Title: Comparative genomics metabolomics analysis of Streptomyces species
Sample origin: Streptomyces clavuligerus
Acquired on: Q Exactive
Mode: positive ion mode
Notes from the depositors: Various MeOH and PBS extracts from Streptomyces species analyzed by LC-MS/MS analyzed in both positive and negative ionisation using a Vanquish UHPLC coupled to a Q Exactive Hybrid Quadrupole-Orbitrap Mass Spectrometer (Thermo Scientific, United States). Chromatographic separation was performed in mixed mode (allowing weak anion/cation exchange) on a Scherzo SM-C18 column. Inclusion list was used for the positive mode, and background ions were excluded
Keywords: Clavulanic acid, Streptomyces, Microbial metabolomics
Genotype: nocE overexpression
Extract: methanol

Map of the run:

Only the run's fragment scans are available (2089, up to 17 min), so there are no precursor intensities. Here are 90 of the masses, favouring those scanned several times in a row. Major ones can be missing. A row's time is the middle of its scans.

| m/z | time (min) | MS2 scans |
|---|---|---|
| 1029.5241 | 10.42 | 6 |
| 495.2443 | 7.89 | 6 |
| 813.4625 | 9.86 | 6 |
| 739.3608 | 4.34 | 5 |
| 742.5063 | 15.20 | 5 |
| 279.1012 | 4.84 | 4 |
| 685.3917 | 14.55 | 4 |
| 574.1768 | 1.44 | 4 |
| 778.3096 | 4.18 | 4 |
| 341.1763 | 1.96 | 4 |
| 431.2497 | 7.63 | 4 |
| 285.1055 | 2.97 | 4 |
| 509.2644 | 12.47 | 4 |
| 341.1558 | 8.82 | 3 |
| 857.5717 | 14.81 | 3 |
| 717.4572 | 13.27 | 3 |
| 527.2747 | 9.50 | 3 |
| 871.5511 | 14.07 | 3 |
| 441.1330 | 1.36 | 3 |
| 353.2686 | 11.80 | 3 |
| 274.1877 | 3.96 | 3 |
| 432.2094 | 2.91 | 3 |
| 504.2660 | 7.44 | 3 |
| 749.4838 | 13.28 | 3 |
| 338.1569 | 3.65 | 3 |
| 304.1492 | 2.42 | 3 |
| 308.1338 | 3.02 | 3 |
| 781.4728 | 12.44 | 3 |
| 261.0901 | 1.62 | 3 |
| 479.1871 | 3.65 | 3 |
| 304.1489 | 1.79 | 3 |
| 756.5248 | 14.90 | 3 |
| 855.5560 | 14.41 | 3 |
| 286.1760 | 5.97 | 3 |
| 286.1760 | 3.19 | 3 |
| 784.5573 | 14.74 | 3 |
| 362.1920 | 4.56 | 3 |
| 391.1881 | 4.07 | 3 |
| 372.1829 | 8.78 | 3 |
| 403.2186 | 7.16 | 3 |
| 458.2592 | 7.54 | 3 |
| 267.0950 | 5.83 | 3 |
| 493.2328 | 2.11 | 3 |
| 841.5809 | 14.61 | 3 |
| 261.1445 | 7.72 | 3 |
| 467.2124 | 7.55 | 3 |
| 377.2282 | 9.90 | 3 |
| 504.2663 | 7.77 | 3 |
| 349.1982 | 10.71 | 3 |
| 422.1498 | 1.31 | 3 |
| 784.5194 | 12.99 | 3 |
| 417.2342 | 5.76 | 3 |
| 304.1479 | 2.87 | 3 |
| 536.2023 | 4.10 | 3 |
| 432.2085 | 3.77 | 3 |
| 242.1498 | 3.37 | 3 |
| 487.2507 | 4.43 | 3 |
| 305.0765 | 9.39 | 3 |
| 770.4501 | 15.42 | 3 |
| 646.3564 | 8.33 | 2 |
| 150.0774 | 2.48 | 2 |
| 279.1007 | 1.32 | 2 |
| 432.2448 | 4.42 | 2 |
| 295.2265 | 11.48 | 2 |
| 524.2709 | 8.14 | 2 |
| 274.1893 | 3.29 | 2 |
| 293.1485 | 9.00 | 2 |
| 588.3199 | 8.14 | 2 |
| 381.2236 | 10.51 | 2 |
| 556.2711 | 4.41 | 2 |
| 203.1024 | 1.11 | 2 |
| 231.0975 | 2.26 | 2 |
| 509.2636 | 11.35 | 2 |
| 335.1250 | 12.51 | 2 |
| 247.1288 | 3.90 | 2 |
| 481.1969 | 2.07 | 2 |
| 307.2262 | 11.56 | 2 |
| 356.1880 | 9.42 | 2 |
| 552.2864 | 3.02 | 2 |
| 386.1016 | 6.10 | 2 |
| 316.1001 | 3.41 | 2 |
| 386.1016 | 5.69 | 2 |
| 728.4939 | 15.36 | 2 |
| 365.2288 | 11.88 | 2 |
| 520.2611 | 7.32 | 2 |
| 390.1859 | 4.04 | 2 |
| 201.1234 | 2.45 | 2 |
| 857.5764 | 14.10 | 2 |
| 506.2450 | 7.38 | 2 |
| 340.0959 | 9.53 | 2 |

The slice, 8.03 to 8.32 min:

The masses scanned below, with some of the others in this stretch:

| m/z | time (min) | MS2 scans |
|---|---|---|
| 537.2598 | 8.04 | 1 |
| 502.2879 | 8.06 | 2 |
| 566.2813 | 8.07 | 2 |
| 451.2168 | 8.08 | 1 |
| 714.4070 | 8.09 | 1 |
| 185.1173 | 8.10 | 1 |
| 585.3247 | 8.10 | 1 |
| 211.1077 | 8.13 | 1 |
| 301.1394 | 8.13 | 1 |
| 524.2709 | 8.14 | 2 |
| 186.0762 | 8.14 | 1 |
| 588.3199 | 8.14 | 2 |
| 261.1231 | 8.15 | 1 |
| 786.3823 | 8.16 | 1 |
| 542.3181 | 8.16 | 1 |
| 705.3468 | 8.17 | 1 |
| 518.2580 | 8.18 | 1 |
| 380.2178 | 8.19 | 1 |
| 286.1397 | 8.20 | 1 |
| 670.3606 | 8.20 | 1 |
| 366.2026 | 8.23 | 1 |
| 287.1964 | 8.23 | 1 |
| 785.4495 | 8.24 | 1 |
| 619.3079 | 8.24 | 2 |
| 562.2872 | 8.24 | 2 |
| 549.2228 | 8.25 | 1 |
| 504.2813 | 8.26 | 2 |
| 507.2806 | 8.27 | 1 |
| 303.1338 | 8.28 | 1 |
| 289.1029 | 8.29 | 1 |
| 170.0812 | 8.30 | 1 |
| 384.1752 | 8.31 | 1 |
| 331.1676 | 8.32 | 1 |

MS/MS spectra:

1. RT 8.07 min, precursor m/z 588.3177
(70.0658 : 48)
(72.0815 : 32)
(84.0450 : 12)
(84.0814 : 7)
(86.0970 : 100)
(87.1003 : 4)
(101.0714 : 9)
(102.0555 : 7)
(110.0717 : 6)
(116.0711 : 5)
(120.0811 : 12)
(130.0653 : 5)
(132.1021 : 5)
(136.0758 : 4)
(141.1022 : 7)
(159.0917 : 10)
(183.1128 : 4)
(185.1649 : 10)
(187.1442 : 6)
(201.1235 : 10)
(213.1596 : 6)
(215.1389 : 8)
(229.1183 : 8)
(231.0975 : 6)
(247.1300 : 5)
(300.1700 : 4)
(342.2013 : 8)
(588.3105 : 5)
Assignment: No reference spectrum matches. Ranked ion formulas (unconfirmed): C33H42N5O5+ 0.09. Small ions: 159.0917 C10H11N2+, 141.1022 C7H13N2O+, 130.0653 C9H8N+, 120.0811 C8H10N+, 110.0717 C5H8N3+, 102.0555 C4H8NO2+, 101.0714 C4H9N2O+, 86.0970 C5H12N+, 84.0814 C5H10N+, 84.0450 C4H6NO+, 72.0815 C4H10N+, 70.0658 C4H8N+. Possible markers: 86.0970 (leucine or isoleucine immonium), 70.0658 (proline immonium).

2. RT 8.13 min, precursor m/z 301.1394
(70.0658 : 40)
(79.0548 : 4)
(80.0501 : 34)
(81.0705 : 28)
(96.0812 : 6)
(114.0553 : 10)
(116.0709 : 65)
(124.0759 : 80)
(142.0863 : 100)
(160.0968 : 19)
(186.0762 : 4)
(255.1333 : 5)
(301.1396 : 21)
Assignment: C13H21N2O6+; most likely C13H20N2O6 as [M+H]+. No structure assigned. Estimated probability 0.91.
Peak formulas, by exact mass: 70.0658 C4H8N+; 80.0501 C5H6N+; 81.0705 C6H9+; 96.0812 C6H10N+; 114.0553 C5H8NO2+; 116.0709 C5H10NO2+; 124.0759 C7H10NO+; 142.0863 C7H12NO2+; 160.0968 C7H14NO3+; 301.1396 C13H21N2O6+ (precursor)

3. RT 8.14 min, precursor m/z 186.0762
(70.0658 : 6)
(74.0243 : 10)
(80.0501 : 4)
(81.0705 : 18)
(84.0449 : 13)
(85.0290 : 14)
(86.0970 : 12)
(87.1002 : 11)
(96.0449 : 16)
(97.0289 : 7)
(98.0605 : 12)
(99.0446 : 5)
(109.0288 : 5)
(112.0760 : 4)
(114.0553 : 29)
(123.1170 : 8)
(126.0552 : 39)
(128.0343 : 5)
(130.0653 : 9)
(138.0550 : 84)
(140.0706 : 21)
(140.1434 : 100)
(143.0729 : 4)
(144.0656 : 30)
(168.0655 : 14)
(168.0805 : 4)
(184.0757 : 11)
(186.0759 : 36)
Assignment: C8H12NO4+; most likely C8H15NO6 as [M+H-2H2O]+. No structure assigned. Estimated probability 0.88.
Chance of each structure: N-acetylglucosamine, CC(=O)NC1C(O)OC(CO)C(O)C1O as [M+H-2H2O]+: 0.23; N-Acetyl-D-Mannosamine, CC(=O)NC(C=O)C(O)C(O)C(O)CO as [M+H-2H2O]+: 0.18; CC(=O)NC1C2OCC(O2)C(O)C1O as [M+H-H2O]+: 0.06; 2-Acetamidoglucal, CC(=O)NC1=COC(CO)C(O)C1O as [M+H-H2O]+: 0.03; none of these: 0.50
Peak formulas, by exact mass: 70.0658 C4H8N+; 74.0243 C2H4NO2+; 80.0501 C5H6N+; 81.0705 C6H9+; 84.0449 C4H6NO+; 85.0290 C4H5O2+; 86.0970 C5H12N+ loss of C3O4; 96.0449 C5H6NO+ loss of C3H6O3; 97.0289 C5H5O2+ loss of C3H7NO2; 98.0605 C5H8NO+ loss of C3H4O3; 99.0446 C5H7O2+ loss of C3H5NO2; 109.0288 C6H5O2+ loss of C2H7NO2; 112.0760 C6H10NO+ loss of C2H2O3; 114.0553 C5H8NO2+ loss of C3H4O2; 126.0552 C6H8NO2+ loss of C2H4O2; 128.0343 C5H6NO3+ loss of C3H6O; 138.0550 C7H8NO2+ loss of CH4O2; 140.0706 C7H10NO2+ loss of CH2O2; 144.0656 C6H10NO3+ loss of C2H2O; 168.0655 C8H10NO3+ loss of H2O; 186.0759 C8H12NO4+ (precursor)

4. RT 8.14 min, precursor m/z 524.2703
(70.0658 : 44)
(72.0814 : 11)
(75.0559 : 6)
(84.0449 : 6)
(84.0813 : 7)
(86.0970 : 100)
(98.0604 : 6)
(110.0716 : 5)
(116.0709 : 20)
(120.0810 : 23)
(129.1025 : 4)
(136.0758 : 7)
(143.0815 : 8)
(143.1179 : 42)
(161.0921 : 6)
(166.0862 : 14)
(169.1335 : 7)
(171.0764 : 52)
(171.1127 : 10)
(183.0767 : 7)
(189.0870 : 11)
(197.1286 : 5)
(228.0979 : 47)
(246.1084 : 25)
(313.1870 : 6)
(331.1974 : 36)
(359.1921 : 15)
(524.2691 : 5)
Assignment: C24H38N5O8+; most likely C24H37N5O8 as [M+H]+. No structure assigned. Estimated probability 0.99.
Peak formulas, by exact mass: 70.0658 C4H8N+; 72.0814 C4H10N+; 75.0559 C2H7N2O+; 84.0449 C4H6NO+; 84.0813 C5H10N+; 86.0970 C5H12N+; 98.0604 C5H8NO+; 110.0716 C5H8N3+; 116.0709 C5H10NO2+; 120.0810 C8H10N+; 129.1025 C6H13N2O+; 136.0758 C8H10NO+; 143.0815 C6H11N2O2+; 143.1179 C7H15N2O+; 161.0921 C6H13N2O3+; 166.0862 C9H12NO2+; 169.1335 C9H17N2O+; 171.0764 C7H11N2O3+; 171.1127 C8H15N2O2+; 183.0767 C8H11N2O3+; 189.0870 C7H13N2O4+; 197.1286 C10H17N2O2+; 228.0979 C9H14N3O4+; 246.1084 C9H16N3O5+; 331.1974 C14H27N4O5+; 359.1921 C15H27N4O6+; 524.2691 C24H38N5O8+ (precursor)

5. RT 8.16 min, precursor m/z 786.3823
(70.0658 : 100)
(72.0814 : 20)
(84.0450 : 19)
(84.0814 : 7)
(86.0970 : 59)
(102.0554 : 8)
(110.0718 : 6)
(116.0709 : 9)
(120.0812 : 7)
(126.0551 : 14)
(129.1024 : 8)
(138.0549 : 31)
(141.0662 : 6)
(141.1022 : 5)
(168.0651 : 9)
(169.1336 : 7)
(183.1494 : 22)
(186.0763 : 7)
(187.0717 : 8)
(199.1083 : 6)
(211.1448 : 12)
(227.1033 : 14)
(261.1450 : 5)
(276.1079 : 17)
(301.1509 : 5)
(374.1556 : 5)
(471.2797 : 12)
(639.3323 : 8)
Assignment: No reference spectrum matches. No formula scored well. Small ions: 169.1336 C9H17N2O+, 141.0662 C6H9N2O2+, 138.0549 C7H8NO2+, 129.1024 C6H13N2O+, 126.0551 C6H8NO2+, 120.0812 C8H10N+, 116.0709 C5H10NO2+, 110.0718 C5H8N3+, 102.0554 C4H8NO2+, 86.0970 C5H12N+, 84.0814 C5H10N+, 84.0450 C4H6NO+, 72.0814 C4H10N+, 70.0658 C4H8N+. Possible markers: 86.0970 (leucine or isoleucine immonium), 84.0450 (glutamate or glutamine fragment), 70.0658 (proline immonium).

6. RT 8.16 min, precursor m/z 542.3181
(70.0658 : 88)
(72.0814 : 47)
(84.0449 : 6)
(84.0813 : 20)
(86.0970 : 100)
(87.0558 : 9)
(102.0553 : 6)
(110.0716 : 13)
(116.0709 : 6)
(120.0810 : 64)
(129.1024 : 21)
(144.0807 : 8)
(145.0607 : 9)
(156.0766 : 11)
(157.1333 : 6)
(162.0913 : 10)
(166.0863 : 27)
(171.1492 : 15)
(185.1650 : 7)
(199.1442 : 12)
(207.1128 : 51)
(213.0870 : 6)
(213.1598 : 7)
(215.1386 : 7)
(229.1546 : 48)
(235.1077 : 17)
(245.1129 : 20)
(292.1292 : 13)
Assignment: Best ion formula, uncertain: C25H44N5O8+. Estimated probability 0.59.
Peak formulas, by exact mass: 70.0658 C4H8N+; 72.0814 C4H10N+; 84.0449 C4H6NO+; 84.0813 C5H10N+; 86.0970 C5H12N+; 87.0558 C3H7N2O+; 102.0553 C4H8NO2+; 110.0716 C5H8N3+; 116.0709 C5H10NO2+; 120.0810 C8H10N+; 129.1024 C6H13N2O+; 144.0807 C10H10N+; 145.0607 C5H9N2O3+; 156.0766 C6H10N3O2+; 157.1333 C8H17N2O+; 162.0913 C10H12NO+; 166.0863 C9H12NO2+; 171.1492 C9H19N2O+; 185.1650 C10H21N2O+; 199.1442 C10H19N2O2+; 207.1128 C11H15N2O2+; 213.0870 C9H13N2O4+; 213.1598 C11H21N2O2+; 215.1386 C10H19N2O3+; 229.1546 C11H21N2O3+; 235.1077 C12H15N2O3+; 245.1129 C10H17N2O5+; 292.1292 C14H18N3O4+

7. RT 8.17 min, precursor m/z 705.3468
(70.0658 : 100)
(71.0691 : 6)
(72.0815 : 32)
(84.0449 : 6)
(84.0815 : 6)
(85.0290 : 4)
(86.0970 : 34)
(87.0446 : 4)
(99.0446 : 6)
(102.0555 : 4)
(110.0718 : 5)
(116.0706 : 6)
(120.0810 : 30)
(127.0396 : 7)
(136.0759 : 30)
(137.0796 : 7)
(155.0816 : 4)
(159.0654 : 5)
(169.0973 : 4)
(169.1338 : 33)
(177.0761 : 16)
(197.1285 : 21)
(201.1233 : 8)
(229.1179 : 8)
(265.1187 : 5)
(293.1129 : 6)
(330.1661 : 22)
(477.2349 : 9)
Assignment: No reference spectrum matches. No formula scored well. Small ions: 169.1338 C9H17N2O+, 159.0654 C7H11O4+, 136.0759 C8H10NO+, 127.0396 C6H7O3+, 120.0810 C8H10N+, 116.0706 C5H10NO2+, 110.0718 C5H8N3+, 99.0446 C5H7O2+, 86.0970 C5H12N+, 84.0815 C5H10N+, 84.0449 C4H6NO+, 72.0815 C4H10N+, 70.0658 C4H8N+. Possible markers: 136.0759 (tyrosine immonium), 120.0810 (phenylalanine immonium), 86.0970 (leucine or isoleucine immonium).

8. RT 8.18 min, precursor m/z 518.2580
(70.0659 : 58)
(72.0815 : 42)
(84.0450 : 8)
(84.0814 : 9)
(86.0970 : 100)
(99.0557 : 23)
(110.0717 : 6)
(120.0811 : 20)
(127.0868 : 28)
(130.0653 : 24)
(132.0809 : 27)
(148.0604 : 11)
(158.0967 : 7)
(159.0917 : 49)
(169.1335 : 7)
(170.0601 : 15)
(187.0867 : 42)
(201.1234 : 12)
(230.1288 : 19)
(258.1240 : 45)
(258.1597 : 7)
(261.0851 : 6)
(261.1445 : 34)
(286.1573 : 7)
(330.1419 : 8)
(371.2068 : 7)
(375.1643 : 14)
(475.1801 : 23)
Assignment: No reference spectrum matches. No formula scored well. Small ions: 169.1335 C9H17N2O+, 159.0917 C10H11N2+, 158.0967 C11H12N+, 132.0809 C9H10N+, 130.0653 C9H8N+, 127.0868 C6H11N2O+, 120.0811 C8H10N+, 110.0717 C5H8N3+, 99.0557 C4H7N2O+, 86.0970 C5H12N+, 84.0814 C5H10N+, 84.0450 C4H6NO+, 72.0815 C4H10N+. Possible markers: 159.0917 (tryptophan immonium), 130.0653 (indole methylene), 120.0811 (phenylalanine immonium).

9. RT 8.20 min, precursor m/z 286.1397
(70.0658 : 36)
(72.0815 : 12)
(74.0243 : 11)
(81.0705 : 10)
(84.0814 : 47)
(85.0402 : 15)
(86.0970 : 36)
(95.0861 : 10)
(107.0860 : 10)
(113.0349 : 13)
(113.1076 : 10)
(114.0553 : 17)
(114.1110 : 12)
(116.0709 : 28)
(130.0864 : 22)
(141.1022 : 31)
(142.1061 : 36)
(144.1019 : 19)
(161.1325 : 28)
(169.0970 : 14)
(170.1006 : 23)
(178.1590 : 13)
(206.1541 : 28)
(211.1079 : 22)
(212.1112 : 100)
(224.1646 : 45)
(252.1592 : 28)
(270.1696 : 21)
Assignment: C12H20N3O5+; most likely C12H19N3O5 as [M+H]+. No structure assigned. A better scan would help confirm this. Estimated probability 0.71.
Peak formulas, by exact mass: 70.0658 C4H8N+; 72.0815 C4H10N+; 74.0243 C2H4NO2+; 81.0705 C6H9+; 84.0814 C5H10N+; 85.0402 C3H5N2O+; 86.0970 C5H12N+; 95.0861 C7H11+; 107.0860 C8H11+; 113.0349 C4H5N2O2+; 113.1076 C6H13N2+; 114.0553 C5H8NO2+; 116.0709 C5H10NO2+; 130.0864 C6H12NO2+; 141.1022 C7H13N2O+; 144.1019 C7H14NO2+; 169.0970 C8H13N2O2+; 211.1079 C10H15N2O3+ loss of C2H5NO2

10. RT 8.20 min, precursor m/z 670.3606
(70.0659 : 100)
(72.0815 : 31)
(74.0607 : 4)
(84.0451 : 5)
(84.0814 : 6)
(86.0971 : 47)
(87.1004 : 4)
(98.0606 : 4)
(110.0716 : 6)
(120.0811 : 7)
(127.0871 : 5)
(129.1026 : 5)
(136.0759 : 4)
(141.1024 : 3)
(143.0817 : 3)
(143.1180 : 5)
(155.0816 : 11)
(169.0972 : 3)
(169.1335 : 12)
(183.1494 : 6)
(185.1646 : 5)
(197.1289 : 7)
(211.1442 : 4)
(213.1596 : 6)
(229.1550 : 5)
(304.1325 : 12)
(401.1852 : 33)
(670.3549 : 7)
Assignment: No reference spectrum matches. No formula scored well. Small ions: 169.1335 C9H17N2O+, 155.0816 C7H11N2O2+, 127.0871 C6H11N2O+, 120.0811 C8H10N+, 110.0716 C5H8N3+, 86.0971 C5H12N+, 84.0814 C5H10N+, 84.0451 C4H6NO+. Possible markers: 86.0971 (leucine or isoleucine immonium).

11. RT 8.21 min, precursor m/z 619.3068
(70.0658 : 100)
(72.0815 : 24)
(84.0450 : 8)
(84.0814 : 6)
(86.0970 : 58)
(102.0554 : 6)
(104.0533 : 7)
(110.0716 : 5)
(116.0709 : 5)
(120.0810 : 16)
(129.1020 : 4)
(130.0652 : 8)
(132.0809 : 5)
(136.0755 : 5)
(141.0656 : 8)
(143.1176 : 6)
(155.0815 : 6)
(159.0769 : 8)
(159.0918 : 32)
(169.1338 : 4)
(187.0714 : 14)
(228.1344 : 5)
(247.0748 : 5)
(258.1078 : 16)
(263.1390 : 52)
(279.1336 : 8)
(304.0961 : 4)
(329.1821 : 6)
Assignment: Best ion formula, uncertain: C29H43N6O9+. A better scan would help confirm this. Estimated probability 0.73.
Peak formulas, by exact mass: 70.0658 C4H8N+; 72.0815 C4H10N+; 84.0450 C4H6NO+; 84.0814 C5H10N+; 86.0970 C5H12N+; 102.0554 C4H8NO2+; 110.0716 C5H8N3+; 116.0709 C5H10NO2+; 120.0810 C8H10N+; 129.1020 C6H13N2O+; 130.0652 C9H8N+; 132.0809 C9H10N+; 136.0755 C8H10NO+; 141.0656 C6H9N2O2+; 143.1176 C7H15N2O+; 155.0815 C7H11N2O2+; 159.0769 C6H11N2O3+; 159.0918 C10H11N2+; 169.1338 C9H17N2O+; 187.0714 C7H11N2O4+; 228.1344 C10H18N3O3+; 258.1078 C8H14N6O4+•; 263.1390 C14H19N2O3+; 279.1336 C14H19N2O4+

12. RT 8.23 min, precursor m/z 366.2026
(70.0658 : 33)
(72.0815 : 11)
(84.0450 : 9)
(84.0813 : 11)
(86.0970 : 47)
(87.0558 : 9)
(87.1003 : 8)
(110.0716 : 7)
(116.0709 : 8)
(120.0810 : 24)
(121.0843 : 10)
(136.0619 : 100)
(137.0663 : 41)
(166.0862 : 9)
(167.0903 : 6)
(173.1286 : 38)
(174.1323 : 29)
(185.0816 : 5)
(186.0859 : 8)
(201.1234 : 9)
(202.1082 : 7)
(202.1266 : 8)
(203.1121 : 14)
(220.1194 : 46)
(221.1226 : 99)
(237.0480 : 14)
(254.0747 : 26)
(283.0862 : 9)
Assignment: Best ion formula, uncertain: C18H28N3O5+.

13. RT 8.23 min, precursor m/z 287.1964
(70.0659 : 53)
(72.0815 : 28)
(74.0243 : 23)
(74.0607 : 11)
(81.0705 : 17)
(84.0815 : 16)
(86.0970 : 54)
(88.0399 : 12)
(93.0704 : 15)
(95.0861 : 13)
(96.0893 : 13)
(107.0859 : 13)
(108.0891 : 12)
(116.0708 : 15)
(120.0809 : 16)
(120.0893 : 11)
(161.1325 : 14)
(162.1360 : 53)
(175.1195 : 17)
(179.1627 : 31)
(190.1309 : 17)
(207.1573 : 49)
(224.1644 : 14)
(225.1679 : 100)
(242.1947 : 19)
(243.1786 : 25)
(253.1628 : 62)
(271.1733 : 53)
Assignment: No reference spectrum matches. No formula scored well. Small ions: 161.1325 C12H17+, 116.0708 C5H10NO2+, 107.0859 C8H11+, 95.0861 C7H11+, 93.0704 C7H9+, 88.0399 C3H6NO2+, 86.0970 C5H12N+, 84.0815 C5H10N+, 81.0705 C6H9+, 74.0607 C3H8NO+, 74.0243 C2H4NO2+, 72.0815 C4H10N+, 70.0659 C4H8N+. Possible markers: 86.0970 (leucine or isoleucine immonium), 84.0815 (lysine or pipecolate immonium), 70.0659 (proline immonium).

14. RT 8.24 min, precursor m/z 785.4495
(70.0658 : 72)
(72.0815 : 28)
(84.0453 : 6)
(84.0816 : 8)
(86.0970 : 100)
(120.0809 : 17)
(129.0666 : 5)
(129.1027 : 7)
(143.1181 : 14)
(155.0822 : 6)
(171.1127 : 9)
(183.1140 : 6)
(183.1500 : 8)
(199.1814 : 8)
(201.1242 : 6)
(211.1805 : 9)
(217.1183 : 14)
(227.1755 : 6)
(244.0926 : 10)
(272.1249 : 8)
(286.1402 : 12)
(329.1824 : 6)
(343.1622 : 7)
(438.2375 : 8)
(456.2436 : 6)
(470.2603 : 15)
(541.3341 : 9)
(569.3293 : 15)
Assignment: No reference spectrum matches. No formula scored well. Small ions: 155.0822 C7H11N2O2+, 143.1181 C7H15N2O+, 129.1027 C6H13N2O+, 129.0666 C5H9N2O2+, 120.0809 C8H10N+, 86.0970 C5H12N+, 72.0815 C4H10N+, 70.0658 C4H8N+. Possible markers: 120.0809 (phenylalanine immonium), 86.0970 (leucine or isoleucine immonium), 70.0658 (proline immonium).

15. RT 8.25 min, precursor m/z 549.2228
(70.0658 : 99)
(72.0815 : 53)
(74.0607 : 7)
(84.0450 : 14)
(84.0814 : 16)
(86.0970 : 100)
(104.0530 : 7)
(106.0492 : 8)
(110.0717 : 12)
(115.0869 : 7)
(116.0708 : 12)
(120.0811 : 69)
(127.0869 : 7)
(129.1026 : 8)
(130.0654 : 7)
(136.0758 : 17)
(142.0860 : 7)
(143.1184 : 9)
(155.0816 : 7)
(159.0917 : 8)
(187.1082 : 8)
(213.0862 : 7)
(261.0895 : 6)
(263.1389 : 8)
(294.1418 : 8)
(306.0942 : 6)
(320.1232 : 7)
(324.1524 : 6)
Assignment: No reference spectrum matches. No formula scored well. Small ions: 159.0917 C10H11N2+, 155.0816 C7H11N2O2+, 143.1184 C7H15N2O+, 136.0758 C8H10NO+, 130.0654 C9H8N+, 129.1026 C6H13N2O+, 127.0869 C6H11N2O+, 120.0811 C8H10N+, 116.0708 C5H10NO2+, 115.0869 C5H11N2O+, 110.0717 C5H8N3+, 86.0970 C5H12N+, 84.0814 C5H10N+, 84.0450 C4H6NO+, 74.0607 C3H8NO+, 72.0815 C4H10N+, 70.0658 C4H8N+. Possible markers: 136.0758 (tyrosine immonium), 120.0811 (phenylalanine immonium), 86.0970 (leucine or isoleucine immonium).

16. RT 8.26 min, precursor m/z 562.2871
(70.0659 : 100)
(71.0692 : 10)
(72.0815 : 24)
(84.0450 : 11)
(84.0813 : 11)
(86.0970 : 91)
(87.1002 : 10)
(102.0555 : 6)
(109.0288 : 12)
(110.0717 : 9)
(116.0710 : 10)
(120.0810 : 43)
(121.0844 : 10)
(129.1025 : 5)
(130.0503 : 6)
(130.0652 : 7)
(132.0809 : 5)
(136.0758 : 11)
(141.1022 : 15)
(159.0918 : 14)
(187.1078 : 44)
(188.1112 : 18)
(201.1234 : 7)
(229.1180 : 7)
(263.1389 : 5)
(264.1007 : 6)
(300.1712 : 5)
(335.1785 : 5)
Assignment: C27H40N5O8+; most likely C27H39N5O8 as [M+H]+. No structure assigned. Estimated probability 0.91.
Peak formulas, by exact mass: 70.0659 C4H8N+; 72.0815 C4H10N+; 84.0450 C4H6NO+; 84.0813 C5H10N+; 86.0970 C5H12N+; 102.0555 C4H8NO2+; 109.0288 C6H5O2+; 110.0717 C5H8N3+; 116.0710 C5H10NO2+; 120.0810 C8H10N+; 129.1025 C6H13N2O+; 130.0503 C5H8NO3+; 130.0652 C9H8N+; 132.0809 C9H10N+; 136.0758 C8H10NO+; 141.1022 C7H13N2O+; 159.0918 C10H11N2+; 187.1078 C8H15N2O3+; 201.1234 C9H17N2O3+; 229.1180 C10H17N2O4+; 263.1389 C14H19N2O3+; 300.1712 C17H22N3O2+

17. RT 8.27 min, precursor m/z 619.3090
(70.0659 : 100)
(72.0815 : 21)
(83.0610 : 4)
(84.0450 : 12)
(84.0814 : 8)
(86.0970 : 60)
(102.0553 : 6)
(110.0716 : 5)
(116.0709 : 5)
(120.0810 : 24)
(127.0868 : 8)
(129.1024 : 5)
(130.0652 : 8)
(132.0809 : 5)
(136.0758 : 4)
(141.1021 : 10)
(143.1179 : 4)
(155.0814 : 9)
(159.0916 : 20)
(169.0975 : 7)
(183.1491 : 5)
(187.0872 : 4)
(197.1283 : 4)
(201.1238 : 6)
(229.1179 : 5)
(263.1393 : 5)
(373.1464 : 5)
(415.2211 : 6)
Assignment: C29H43N6O9+; most likely C29H42N6O9 as [M+H]+. No structure assigned. A better scan would help confirm this. Estimated probability 0.84.
Peak formulas, by exact mass: 70.0659 C4H8N+; 72.0815 C4H10N+; 84.0450 C4H6NO+; 84.0814 C5H10N+; 86.0970 C5H12N+; 102.0553 C4H8NO2+; 110.0716 C5H8N3+; 116.0709 C5H10NO2+; 120.0810 C8H10N+; 127.0868 C6H11N2O+; 129.1024 C6H13N2O+; 130.0652 C9H8N+; 132.0809 C9H10N+; 141.1021 C7H13N2O+; 155.0814 C7H11N2O2+; 159.0916 C10H11N2+; 169.0975 C8H13N2O2+; 183.1491 C10H19N2O+; 201.1238 C9H17N2O3+; 229.1179 C10H17N2O4+; 263.1393 C14H19N2O3+; 373.1464 C13H21N6O7+

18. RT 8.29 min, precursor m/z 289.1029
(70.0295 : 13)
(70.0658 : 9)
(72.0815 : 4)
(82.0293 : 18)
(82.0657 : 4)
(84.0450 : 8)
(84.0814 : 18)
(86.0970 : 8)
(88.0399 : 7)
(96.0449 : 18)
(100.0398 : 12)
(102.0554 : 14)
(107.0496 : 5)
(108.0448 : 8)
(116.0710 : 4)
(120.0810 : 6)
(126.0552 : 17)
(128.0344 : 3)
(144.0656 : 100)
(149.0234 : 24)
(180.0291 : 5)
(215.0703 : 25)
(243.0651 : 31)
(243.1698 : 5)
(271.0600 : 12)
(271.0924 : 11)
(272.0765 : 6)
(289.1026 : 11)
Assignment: Ion formula C11H17N2O7+; adduct and structure open. Estimated probability 0.99.
Peak formulas, by exact mass: 70.0295 C3H4NO+; 70.0658 C4H8N+; 72.0815 C4H10N+; 82.0293 C4H4NO+; 84.0450 C4H6NO+; 84.0814 C5H10N+; 86.0970 C5H12N+; 88.0399 C3H6NO2+; 96.0449 C5H6NO+; 100.0398 C4H6NO2+; 102.0554 C4H8NO2+; 107.0496 C7H7O+; 108.0448 C6H6NO+; 116.0710 C5H10NO2+; 120.0810 C8H10N+; 126.0552 C6H8NO2+; 144.0656 C6H10NO3+; 149.0234 C8H5O3+; 180.0291 C8H6NO4+; 271.0924 C11H15N2O6+ loss of H2O; 272.0765 C11H14NO7+ loss of NH3; 289.1026 C11H17N2O7+ (precursor)

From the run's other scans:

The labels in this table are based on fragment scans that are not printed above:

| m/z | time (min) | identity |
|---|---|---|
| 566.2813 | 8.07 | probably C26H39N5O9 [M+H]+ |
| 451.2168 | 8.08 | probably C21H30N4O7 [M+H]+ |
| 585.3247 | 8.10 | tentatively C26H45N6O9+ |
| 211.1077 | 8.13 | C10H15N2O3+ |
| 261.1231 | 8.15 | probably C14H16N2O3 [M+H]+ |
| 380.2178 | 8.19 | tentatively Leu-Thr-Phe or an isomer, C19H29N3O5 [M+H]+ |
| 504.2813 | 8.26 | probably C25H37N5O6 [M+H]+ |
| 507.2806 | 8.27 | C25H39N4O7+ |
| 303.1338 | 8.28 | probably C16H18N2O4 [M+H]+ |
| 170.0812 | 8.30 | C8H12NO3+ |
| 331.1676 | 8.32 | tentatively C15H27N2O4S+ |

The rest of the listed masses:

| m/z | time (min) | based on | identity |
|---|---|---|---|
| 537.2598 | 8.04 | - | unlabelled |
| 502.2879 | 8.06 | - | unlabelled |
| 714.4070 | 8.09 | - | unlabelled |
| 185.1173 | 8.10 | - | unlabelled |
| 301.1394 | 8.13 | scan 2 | probably C13H20N2O6 [M+H]+ |
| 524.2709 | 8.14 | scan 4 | probably C24H37N5O8 [M+H]+ |
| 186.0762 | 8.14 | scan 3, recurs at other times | probably C8H15NO6 [M+H-2H2O]+ (perhaps background, or a peak's tail) |
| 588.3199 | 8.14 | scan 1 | unlabelled |
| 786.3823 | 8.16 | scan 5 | unlabelled |
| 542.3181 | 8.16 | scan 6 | tentatively C25H44N5O8+ |
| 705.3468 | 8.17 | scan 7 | unlabelled |
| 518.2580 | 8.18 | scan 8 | unlabelled |
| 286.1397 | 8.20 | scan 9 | probably C12H19N3O5 [M+H]+ |
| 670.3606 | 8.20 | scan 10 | unlabelled |
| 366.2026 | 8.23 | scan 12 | tentatively C18H28N3O5+ |
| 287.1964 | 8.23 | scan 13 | unlabelled |
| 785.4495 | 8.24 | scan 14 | unlabelled |
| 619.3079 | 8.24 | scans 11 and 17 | probably C29H42N6O9 [M+H]+ |
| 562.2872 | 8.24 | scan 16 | probably C27H39N5O8 [M+H]+ |
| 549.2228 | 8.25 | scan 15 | unlabelled |
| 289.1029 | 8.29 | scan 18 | C11H17N2O7+ |
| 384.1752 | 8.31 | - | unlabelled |